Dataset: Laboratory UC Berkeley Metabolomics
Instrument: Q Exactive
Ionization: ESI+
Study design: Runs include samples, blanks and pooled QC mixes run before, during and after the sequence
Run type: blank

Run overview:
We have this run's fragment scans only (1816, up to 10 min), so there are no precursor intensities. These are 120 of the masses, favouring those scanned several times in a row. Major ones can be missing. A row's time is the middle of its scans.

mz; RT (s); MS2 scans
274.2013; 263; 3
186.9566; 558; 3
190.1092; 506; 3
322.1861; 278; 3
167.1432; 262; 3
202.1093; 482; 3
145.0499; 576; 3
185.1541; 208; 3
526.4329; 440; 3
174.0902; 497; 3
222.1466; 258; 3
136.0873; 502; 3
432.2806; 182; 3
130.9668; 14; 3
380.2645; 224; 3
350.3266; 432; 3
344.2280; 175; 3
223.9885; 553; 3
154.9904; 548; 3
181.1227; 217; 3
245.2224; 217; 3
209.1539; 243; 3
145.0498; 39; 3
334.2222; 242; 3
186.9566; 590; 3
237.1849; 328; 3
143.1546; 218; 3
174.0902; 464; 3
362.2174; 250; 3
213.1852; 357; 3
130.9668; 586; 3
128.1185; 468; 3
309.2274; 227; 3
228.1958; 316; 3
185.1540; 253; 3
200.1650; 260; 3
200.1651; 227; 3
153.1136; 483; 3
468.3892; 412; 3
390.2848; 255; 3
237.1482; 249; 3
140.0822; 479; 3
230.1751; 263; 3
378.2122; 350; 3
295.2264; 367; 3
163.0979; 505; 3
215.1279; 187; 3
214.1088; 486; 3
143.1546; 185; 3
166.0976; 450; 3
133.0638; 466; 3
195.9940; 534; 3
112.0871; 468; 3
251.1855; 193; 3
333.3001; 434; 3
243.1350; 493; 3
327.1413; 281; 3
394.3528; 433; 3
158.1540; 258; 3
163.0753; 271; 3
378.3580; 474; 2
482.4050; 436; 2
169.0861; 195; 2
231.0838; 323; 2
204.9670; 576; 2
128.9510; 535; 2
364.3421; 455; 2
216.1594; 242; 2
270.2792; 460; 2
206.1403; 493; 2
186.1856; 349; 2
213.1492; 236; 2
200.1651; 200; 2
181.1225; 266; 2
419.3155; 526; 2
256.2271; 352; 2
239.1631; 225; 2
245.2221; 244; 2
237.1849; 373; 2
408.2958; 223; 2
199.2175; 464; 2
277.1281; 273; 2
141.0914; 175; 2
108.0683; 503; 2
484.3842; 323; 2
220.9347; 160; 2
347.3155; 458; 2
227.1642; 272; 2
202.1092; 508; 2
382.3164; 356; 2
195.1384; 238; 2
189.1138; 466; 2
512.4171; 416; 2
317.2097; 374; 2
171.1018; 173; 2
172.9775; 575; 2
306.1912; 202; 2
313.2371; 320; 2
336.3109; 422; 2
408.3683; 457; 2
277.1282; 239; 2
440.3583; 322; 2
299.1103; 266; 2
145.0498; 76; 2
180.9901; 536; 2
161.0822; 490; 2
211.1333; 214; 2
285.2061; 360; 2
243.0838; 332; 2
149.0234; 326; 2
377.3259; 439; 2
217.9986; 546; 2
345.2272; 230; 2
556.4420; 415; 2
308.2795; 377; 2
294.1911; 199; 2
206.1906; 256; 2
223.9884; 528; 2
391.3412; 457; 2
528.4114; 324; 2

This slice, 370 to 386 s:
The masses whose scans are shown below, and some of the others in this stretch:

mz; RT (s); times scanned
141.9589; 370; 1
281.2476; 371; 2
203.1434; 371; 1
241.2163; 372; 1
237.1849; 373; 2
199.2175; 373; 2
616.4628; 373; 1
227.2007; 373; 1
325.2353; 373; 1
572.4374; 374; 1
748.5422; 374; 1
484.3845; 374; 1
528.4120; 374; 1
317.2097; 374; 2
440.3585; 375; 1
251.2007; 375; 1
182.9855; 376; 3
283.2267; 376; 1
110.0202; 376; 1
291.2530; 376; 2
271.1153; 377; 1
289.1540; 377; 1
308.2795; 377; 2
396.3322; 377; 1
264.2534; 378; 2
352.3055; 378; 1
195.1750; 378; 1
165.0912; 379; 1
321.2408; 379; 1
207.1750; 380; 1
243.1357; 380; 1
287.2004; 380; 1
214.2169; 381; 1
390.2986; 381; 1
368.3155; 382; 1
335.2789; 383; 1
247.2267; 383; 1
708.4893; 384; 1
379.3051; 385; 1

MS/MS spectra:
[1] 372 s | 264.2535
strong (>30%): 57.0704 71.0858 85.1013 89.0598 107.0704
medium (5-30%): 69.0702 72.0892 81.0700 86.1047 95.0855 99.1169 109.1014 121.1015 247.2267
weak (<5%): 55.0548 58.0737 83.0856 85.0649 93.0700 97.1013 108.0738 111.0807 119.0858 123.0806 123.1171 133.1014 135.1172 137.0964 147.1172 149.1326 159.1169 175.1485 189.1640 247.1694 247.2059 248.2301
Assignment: C14H34NO3+; most likely C14H30O3 as [M+NH4]+. No structure assigned.
Peak assignments: m/z 247.2267 C14H31O3+ | m/z 121.1015 C9H13+ | m/z 109.1014 C8H13+ | m/z 107.0704 C4H11O3+ | m/z 99.1169 C7H15+ | m/z 95.0855 C7H11+ | m/z 85.1013 C6H13+ | m/z 83.0856 C6H11+ | m/z 81.0700 C6H9+ | m/z 71.0858 C5H11+ | m/z 69.0702 C5H9+ | m/z 57.0704 C4H9+
Chance of each structure for C14H30O3 [M+NH4]+: 2-(2-decoxyethoxy)ethanol, CCCCCCCCCCOCCOCCO, p=24% | 2-[2-(8-methylnonoxy)ethoxy]ethanol, CC(C)CCCCCCCOCCOCCO, p=8% | 2-[2-(7-methylnonoxy)ethoxy]ethanol, CCC(C)CCCCCCOCCOCCO, p=4% | not listed, p=64%

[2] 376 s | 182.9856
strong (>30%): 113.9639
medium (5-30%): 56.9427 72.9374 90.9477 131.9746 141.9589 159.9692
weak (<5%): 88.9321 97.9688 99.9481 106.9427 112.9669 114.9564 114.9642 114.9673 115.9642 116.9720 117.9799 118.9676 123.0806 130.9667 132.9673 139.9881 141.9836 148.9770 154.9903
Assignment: Reads as inorganic or metal-containing ion.

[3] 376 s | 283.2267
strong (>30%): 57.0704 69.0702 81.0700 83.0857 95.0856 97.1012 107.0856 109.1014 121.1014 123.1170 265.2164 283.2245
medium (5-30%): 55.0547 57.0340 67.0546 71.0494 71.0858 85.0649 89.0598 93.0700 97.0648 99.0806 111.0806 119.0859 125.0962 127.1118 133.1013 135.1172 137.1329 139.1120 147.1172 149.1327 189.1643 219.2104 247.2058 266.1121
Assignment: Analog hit: FA 16:1 | [M+H-H2O]+ | delta +46.0055 | +CH2O2. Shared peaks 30, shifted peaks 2. That gives C17H31O3+. The scaffold is a hypothesis.
Peak assignments: m/z 283.2245 C17H31O3+ (precursor) | m/z 265.2164 C17H29O2+ | m/z 219.2104 C16H27+ | m/z 149.1327 C11H17+ | m/z 139.1120 C9H15O+ | m/z 137.1329 C10H17+ | m/z 135.1172 C10H15+ | m/z 133.1013 C10H13+ | m/z 125.0962 C8H13O+ | m/z 123.1170 C9H15+ | m/z 121.1014 C9H13+ | m/z 119.0859 C9H11+ | m/z 111.0806 C7H11O+ | m/z 109.1014 C8H13+ | m/z 107.0856 C8H11+ | m/z 99.0806 C6H11O+ | m/z 97.1012 C7H13+ | m/z 97.0648 C6H9O+ | m/z 95.0856 C7H11+ | m/z 93.0700 C7H9+ | m/z 85.0649 C5H9O+ | m/z 83.0857 C6H11+ | m/z 81.0700 C6H9+ | m/z 71.0858 C5H11+ | m/z 71.0494 C4H7O+ | m/z 69.0702 C5H9+ | m/z 67.0546 C5H7+ | m/z 57.0704 C4H9+ | m/z 57.0340 C3H5O+ | m/z 55.0547 C4H7+

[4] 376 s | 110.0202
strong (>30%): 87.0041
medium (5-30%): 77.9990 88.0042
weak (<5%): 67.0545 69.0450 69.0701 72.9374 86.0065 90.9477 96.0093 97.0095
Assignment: Reads as inorganic or metal-containing ion. A better scan would help confirm this.

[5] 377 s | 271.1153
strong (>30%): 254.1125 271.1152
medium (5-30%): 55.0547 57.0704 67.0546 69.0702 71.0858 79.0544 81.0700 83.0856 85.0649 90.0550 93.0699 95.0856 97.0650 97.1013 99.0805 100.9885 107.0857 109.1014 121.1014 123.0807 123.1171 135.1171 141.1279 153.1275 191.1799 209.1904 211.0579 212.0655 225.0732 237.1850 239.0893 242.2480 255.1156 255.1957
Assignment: Precursor loses C2H6O to 225.0732. Low-mass fragments fit 141.1279 C9H17O+, 121.1014 C9H13+, 109.1014 C8H13+, 107.0857 C8H11+, 99.0805 C6H11O+, 97.1013 C7H13+, 97.0650 C6H9O+, 95.0856 C7H11+, 93.0699 C7H9+, 90.0550 C3H8NO2+, 85.0649 C5H9O+, 83.0856 C6H11+, 81.0700 C6H9+, 79.0544 C6H7+, 71.0858 C5H11+, 69.0702 C5H9+, 67.0546 C5H7+, 57.0704 C4H9+, 55.0547 C4H7+. Tentative formulas, best first: C17H19OS+, score 0.45. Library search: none.

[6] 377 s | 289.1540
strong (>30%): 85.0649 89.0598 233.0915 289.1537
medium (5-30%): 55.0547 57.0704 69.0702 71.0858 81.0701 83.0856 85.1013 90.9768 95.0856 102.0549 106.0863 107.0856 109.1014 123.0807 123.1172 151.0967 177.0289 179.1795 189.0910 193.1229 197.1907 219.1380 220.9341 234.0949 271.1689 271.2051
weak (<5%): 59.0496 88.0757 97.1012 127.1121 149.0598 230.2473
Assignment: Precursor loses C4H8 to 233.0915. Low-mass fragments fit 151.0967 C6H15O4+, 127.1121 C8H15O+, 123.1172 C9H15+, 123.0807 C8H11O+, 109.1014 C8H13+, 107.0856 C8H11+, 106.0863 C4H12NO2+, 102.0549 C4H8NO2+, 97.1012 C7H13+, 95.0856 C7H11+, 89.0598 C4H9O2+, 88.0757 C4H10NO+, 85.1013 C6H13+, 85.0649 C5H9O+, 83.0856 C6H11+, 81.0701 C6H9+, 71.0858 C5H11+, 69.0702 C5H9+, 59.0496 C3H7O+, 57.0704 C4H9+, 55.0547 C4H7+. Tentative formulas, best first: C12H27NaO4P+, score 0.14. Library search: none.

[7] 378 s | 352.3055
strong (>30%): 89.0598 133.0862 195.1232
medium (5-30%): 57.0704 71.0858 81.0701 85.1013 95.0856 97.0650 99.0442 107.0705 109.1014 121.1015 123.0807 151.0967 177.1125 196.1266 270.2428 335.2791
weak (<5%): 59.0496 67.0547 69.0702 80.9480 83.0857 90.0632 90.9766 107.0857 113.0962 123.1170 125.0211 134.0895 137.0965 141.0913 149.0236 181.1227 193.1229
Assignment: Tentative composition C18H42NO5+. Another ion of the same compound would help confirm this.
Peak assignments: m/z 335.2791 C18H39O5+ | m/z 270.2428 C16H32NO2+ | m/z 195.1232 C8H19O5+ | m/z 151.0967 C6H15O4+ | m/z 123.0807 C8H11O+ | m/z 121.1015 C9H13+ | m/z 109.1014 C8H13+ | m/z 107.0705 C4H11O3+ | m/z 99.0442 C5H7O2+ | m/z 97.0650 C6H9O+ | m/z 95.0856 C7H11+ | m/z 85.1013 C6H13+ | m/z 81.0701 C6H9+ | m/z 71.0858 C5H11+ | m/z 69.0702 C5H9+ | m/z 59.0496 C3H7O+ | m/z 57.0704 C4H9+

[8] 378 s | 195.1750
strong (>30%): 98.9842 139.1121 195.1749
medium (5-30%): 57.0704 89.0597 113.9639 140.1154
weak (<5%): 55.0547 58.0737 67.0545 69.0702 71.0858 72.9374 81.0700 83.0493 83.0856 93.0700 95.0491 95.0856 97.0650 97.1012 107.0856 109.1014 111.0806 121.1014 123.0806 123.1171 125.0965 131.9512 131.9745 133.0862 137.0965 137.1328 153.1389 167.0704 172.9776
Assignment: C13H23O+; most likely C13H22O as [M+H]+. No structure assigned.
Peak assignments: m/z 195.1749 C13H23O+ (precursor) | m/z 139.1121 C9H15O+ | m/z 95.0856 C7H11+ | m/z 57.0704 C4H9+

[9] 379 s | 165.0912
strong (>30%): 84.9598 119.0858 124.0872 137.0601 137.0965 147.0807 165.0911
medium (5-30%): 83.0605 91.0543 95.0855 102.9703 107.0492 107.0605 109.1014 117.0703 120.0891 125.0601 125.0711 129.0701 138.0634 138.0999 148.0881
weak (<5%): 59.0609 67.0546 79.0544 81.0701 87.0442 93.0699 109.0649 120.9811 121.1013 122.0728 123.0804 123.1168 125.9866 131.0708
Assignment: C10H13O2+; most likely C10H12O2 as [M+H]+. No structure assigned.
Peak assignments: m/z 165.0911 C10H13O2+ (precursor) | m/z 147.0807 C10H11O+ | m/z 137.0965 C9H13O+ | m/z 137.0601 C8H9O2+ | m/z 129.0701 C10H9+ | m/z 125.0601 C7H9O2+ | m/z 123.0804 C8H11O+ | m/z 119.0858 C9H11+ | m/z 117.0703 C9H9+ | m/z 109.1014 C8H13+ | m/z 109.0649 C7H9O+ | m/z 107.0492 C7H7O+ | m/z 95.0855 C7H11+ | m/z 91.0543 C7H7+ | m/z 67.0546 C5H7+
Chance of each structure for C10H12O2 [M+H]+: Thymoquinone, CC1=CC(=O)C(C(C)C)=CC1=O, p=12% | 3-methyl-6-propan-2-ylcyclohexa-3,5-diene-1,2-dione, CC1=CC=C(C(C)C)C(=O)C1=O, p=9% | 2-methyl-6-propan-2-ylcyclohexa-2,5-diene-1,4-dione, CC1=CC(=O)C=C(C(C)C)C1=O, p=7% | 2-ethylidene-4-propan-2-ylcyclopent-4-ene-1,3-dione, CC=C1C(=O)C=C(C(C)C)C1=O, p=5% | 2,6-dimethyl-2,3-dihydro-1-benzofuran-4-ol, Cc1cc(O)c2c(c1)OC(C)C2, p=4% | not listed, p=63%

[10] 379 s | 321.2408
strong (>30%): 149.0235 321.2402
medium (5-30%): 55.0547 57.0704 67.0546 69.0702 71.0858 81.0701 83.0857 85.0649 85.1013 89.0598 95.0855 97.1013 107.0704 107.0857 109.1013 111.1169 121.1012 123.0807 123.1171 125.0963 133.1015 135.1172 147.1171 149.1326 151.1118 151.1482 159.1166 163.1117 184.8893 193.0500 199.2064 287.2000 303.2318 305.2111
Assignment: Precursor loses H2O to 303.2318. Low-mass fragments fit 163.1117 C11H15O+, 159.1166 C12H15+, 151.1482 C11H19+, 151.1118 C10H15O+, 149.1326 C11H17+, 147.1171 C11H15+, 135.1172 C10H15+, 133.1015 C10H13+, 125.0963 C8H13O+, 123.1171 C9H15+, 123.0807 C8H11O+, 121.1012 C9H13+, 111.1169 C8H15+, 109.1013 C8H13+, 107.0857 C8H11+, 107.0704 C4H11O3+, 97.1013 C7H13+, 95.0855 C7H11+, 89.0598 C4H9O2+, 85.1013 C6H13+, 85.0649 C5H9O+, 83.0857 C6H11+, 81.0701 C6H9+, 71.0858 C5H11+, 69.0702 C5H9+, 67.0546 C5H7+, 57.0704 C4H9+, 55.0547 C4H7+. No confident formula. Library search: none.

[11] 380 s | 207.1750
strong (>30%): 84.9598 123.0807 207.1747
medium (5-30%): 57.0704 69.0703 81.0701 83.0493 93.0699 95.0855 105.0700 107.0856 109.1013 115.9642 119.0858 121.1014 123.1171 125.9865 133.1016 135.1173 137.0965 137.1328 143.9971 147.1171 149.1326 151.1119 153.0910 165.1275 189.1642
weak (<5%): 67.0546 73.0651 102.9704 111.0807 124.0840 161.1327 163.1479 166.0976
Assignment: The ion is C14H23O+.
Peak assignments: m/z 207.1747 C14H23O+ (precursor) | m/z 189.1642 C14H21+ | m/z 165.1275 C11H17O+ | m/z 163.1479 C12H19+ | m/z 161.1327 C12H17+ | m/z 151.1119 C10H15O+ | m/z 149.1326 C11H17+ | m/z 147.1171 C11H15+ | m/z 137.1328 C10H17+ | m/z 137.0965 C9H13O+ | m/z 135.1173 C10H15+ | m/z 133.1016 C10H13+ | m/z 123.1171 C9H15+ | m/z 123.0807 C8H11O+ | m/z 121.1014 C9H13+ | m/z 119.0858 C9H11+ | m/z 111.0807 C7H11O+ | m/z 109.1013 C8H13+ | m/z 107.0856 C8H11+ | m/z 105.0700 C8H9+ | m/z 95.0855 C7H11+ | m/z 93.0699 C7H9+ | m/z 83.0493 C5H7O+ | m/z 81.0701 C6H9+ | m/z 73.0651 C4H9O+ | m/z 69.0703 C5H9+ | m/z 67.0546 C5H7+ | m/z 57.0704 C4H9+

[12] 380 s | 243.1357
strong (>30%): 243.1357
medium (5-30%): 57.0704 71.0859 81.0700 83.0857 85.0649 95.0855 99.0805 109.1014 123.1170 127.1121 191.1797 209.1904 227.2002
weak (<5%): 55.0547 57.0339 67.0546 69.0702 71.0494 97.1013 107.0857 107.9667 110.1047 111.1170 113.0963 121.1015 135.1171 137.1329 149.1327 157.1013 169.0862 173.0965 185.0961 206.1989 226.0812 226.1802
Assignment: Likely 2,6-Di-tert-butyl-1,4-benzoquinone, CC(C)(C)C1=CC(=O)C=C(C(C)(C)C)C1=O (C14H20O2, [M+Na]+). Likely class: Prenol lipids. Another ion of the same compound would help confirm this.
Peak assignments: m/z 243.1357 C14H20NaO2+ (precursor) | m/z 173.0965 C12H13O+ | m/z 157.1013 C12H13+ | m/z 149.1327 C11H17+ | m/z 137.1329 C10H17+ | m/z 135.1171 C10H15+ | m/z 127.1121 C8H15O+ | m/z 123.1170 C9H15+ | m/z 121.1015 C9H13+ | m/z 113.0963 C7H13O+ | m/z 111.1170 C8H15+ | m/z 109.1014 C8H13+ | m/z 107.0857 C8H11+ | m/z 99.0805 C6H11O+ | m/z 97.1013 C7H13+ | m/z 95.0855 C7H11+ | m/z 85.0649 C5H9O+ | m/z 83.0857 C6H11+ | m/z 81.0700 C6H9+ | m/z 71.0859 C5H11+ | m/z 71.0494 C4H7O+ | m/z 69.0702 C5H9+ | m/z 67.0546 C5H7+ | m/z 57.0704 C4H9+ | m/z 57.0339 C3H5O+ | m/z 55.0547 C4H7+

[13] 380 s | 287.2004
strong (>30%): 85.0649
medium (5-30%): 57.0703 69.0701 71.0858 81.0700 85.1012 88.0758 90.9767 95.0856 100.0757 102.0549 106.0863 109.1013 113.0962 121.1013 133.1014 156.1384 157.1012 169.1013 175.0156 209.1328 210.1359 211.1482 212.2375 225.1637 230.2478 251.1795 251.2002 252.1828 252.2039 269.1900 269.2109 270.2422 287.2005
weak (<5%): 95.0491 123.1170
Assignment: Tentative composition C19H27O2+. This spectrum alone may not be enough to confirm it.
Peak assignments: m/z 287.2005 C19H27O2+ (precursor) | m/z 269.1900 C19H25O+ | m/z 251.1795 C19H23+ | m/z 225.1637 C17H21+ | m/z 211.1482 C16H19+ | m/z 209.1328 C16H17+ | m/z 169.1013 C13H13+ | m/z 157.1012 C12H13+ | m/z 133.1014 C10H13+ | m/z 123.1170 C9H15+ | m/z 121.1013 C9H13+ | m/z 113.0962 C7H13O+ | m/z 109.1013 C8H13+ | m/z 95.0856 C7H11+ | m/z 95.0491 C6H7O+ | m/z 85.1012 C6H13+ | m/z 85.0649 C5H9O+ | m/z 81.0700 C6H9+ | m/z 71.0858 C5H11+ | m/z 69.0701 C5H9+ | m/z 57.0703 C4H9+

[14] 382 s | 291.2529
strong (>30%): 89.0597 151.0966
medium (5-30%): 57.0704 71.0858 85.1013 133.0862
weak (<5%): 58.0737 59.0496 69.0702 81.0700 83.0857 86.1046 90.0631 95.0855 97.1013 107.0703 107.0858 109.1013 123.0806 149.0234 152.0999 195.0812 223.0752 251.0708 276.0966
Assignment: Tentatively 2-[2-(2-decoxyethoxy)ethoxy]ethanol, CCCCCCCCCCOCCOCCOCCO or a related isomer (C16H34O4, [M+H]+). Likely class: Organooxygen compounds.
Peak assignments: m/z 151.0966 C6H15O4+ | m/z 107.0703 C4H11O3+ | m/z 85.1013 C6H13+ | m/z 71.0858 C5H11+ | m/z 57.0704 C4H9+

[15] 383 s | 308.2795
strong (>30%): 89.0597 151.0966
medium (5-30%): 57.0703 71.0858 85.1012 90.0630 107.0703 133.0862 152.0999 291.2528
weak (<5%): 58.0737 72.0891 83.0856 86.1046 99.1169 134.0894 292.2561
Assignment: Comes out with scan 14, and together they fit one molecule, C16H34O4, as [M+H]+ there and [M+NH4]+ here. That would make the ion C16H38NO4+.
Peak assignments: m/z 291.2528 C16H35O4+ | m/z 151.0966 C6H15O4+ | m/z 107.0703 C4H11O3+ | m/z 85.1012 C6H13+ | m/z 71.0858 C5H11+ | m/z 57.0703 C4H9+
Chance of each structure for C16H34O4 [M+NH4]+: 2-[2-(2-decoxyethoxy)ethoxy]ethanol, CCCCCCCCCCOCCOCCOCCO, p=49% | 2-[2-[2-(8-methylnonoxy)ethoxy]ethoxy]ethanol, CC(C)CCCCCCCOCCOCCOCCO, p=14% | 2-[2-[2-(3-methylnonoxy)ethoxy]ethoxy]ethanol, CCCCCCC(C)CCOCCOCCOCCO, p=6% | 2-[2-[2-(7-methylnonoxy)ethoxy]ethoxy]ethanol, CCC(C)CCCCCCOCCOCCOCCO, p=4% | not listed, p=27%

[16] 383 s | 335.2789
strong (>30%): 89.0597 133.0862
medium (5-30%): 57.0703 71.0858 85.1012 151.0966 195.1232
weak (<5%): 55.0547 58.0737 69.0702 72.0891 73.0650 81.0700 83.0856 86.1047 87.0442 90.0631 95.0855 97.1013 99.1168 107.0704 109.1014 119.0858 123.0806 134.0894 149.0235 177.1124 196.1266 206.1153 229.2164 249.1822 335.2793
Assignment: Tentatively 2-[2-[2-(2-decoxyethoxy)ethoxy]ethoxy]ethanol, CCCCCCCCCCOCCOCCOCCOCCO or a related isomer (C18H38O5, [M+H]+). Likely class: Organooxygen compounds.
Peak assignments: m/z 335.2793 C18H39O5+ (precursor) | m/z 195.1232 C8H19O5+ | m/z 151.0966 C6H15O4+ | m/z 107.0704 C4H11O3+ | m/z 85.1012 C6H13+ | m/z 71.0858 C5H11+ | m/z 57.0703 C4H9+

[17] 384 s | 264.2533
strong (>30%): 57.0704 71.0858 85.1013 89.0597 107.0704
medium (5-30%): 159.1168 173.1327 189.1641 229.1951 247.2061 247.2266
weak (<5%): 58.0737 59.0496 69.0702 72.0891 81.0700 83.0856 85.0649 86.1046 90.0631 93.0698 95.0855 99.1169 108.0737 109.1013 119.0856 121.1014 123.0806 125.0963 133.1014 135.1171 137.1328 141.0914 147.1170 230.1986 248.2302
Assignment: C14H34NO3+; most likely C14H30O3 as [M+NH4]+. No structure assigned.
Peak assignments: m/z 247.2266 C14H31O3+ | m/z 107.0704 C4H11O3+ | m/z 95.0855 C7H11+ | m/z 85.1013 C6H13+ | m/z 71.0858 C5H11+ | m/z 57.0704 C4H9+
Chance of each structure for C14H30O3 [M+NH4]+: 2-(2-decoxyethoxy)ethanol, CCCCCCCCCCOCCOCCO, p=24% | 2-[2-(8-methylnonoxy)ethoxy]ethanol, CC(C)CCCCCCCOCCOCCO, p=8% | 2-[2-(7-methylnonoxy)ethoxy]ethanol, CCC(C)CCCCCCOCCOCCO, p=4% | not listed, p=64%

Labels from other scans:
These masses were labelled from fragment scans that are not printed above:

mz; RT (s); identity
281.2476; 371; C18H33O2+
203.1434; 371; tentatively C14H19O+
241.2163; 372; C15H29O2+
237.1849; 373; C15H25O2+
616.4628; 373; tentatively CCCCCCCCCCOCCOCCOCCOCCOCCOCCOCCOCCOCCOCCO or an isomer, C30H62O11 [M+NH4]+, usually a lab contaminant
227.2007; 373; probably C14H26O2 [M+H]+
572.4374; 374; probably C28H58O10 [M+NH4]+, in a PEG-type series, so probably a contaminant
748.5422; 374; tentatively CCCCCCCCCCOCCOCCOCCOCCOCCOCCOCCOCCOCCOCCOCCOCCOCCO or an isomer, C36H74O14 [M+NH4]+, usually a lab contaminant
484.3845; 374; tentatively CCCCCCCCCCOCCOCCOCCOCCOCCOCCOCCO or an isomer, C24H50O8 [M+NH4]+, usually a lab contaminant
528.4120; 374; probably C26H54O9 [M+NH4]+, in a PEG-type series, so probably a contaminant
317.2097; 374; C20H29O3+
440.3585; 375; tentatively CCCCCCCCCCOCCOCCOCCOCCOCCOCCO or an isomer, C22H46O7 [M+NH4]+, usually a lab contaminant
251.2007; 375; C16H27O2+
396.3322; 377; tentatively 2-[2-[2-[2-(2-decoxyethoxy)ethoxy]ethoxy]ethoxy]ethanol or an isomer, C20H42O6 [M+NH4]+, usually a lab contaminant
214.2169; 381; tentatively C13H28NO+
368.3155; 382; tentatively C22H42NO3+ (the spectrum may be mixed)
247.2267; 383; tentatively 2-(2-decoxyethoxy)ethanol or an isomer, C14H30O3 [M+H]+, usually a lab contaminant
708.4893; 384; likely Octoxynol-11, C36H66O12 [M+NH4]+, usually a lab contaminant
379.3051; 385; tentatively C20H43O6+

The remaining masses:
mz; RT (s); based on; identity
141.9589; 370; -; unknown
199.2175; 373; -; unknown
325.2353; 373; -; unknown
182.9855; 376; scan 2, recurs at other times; probably an inorganic or metal-containing ion (perhaps background, or a peak's tail)
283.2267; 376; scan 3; C17H31O3+
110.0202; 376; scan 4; probably an inorganic or metal-containing ion
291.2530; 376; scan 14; tentatively 2-[2-(2-decoxyethoxy)ethoxy]ethanol or an isomer, C16H34O4 [M+H]+, usually a lab contaminant
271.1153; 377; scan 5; unknown
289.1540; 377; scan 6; unknown
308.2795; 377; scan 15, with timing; probably [M+NH4]+ of the molecule that gives 291.2530 (tentatively 2-[2-(2-decoxyethoxy)ethoxy]ethanol or an isomer), usually a lab contaminant
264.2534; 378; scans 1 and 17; probably C14H30O3 [M+NH4]+, in a PEG-type series, so probably a contaminant
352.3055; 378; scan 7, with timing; probably [M+NH4]+ of the molecule that gives 335.2789 (C18H38O5), usually a lab contaminant
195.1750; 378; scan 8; probably C13H22O [M+H]+
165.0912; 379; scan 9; probably C10H12O2 [M+H]+
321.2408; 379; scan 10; unknown
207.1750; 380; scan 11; C14H23O+
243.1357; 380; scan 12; likely 2,6-Di-tert-butyl-1,4-benzoquinone, C14H20O2 [M+Na]+, usually a lab contaminant
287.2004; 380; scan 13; tentatively C19H27O2+
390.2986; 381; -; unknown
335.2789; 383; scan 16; tentatively 2-[2-[2-(2-decoxyethoxy)ethoxy]ethoxy]ethanol or an isomer, C18H38O5 [M+H]+, usually a lab contaminant

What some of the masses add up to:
- At 376 s, 2 masses probably come from one molecule, tentatively 2-[2-(2-decoxyethoxy)ethoxy]ethanol or an isomer (C16H34O4), usually a lab contaminant: 291.2530 [M+H]+ and 308.2795 [M+NH4]+.
- At 383 s, 2 masses probably come from one molecule, tentatively 2-[2-[2-(2-decoxyethoxy)ethoxy]ethoxy]ethanol or an isomer (C18H38O5), usually a lab contaminant: 335.2789 [M+H]+ and 352.3055 [M+NH4]+.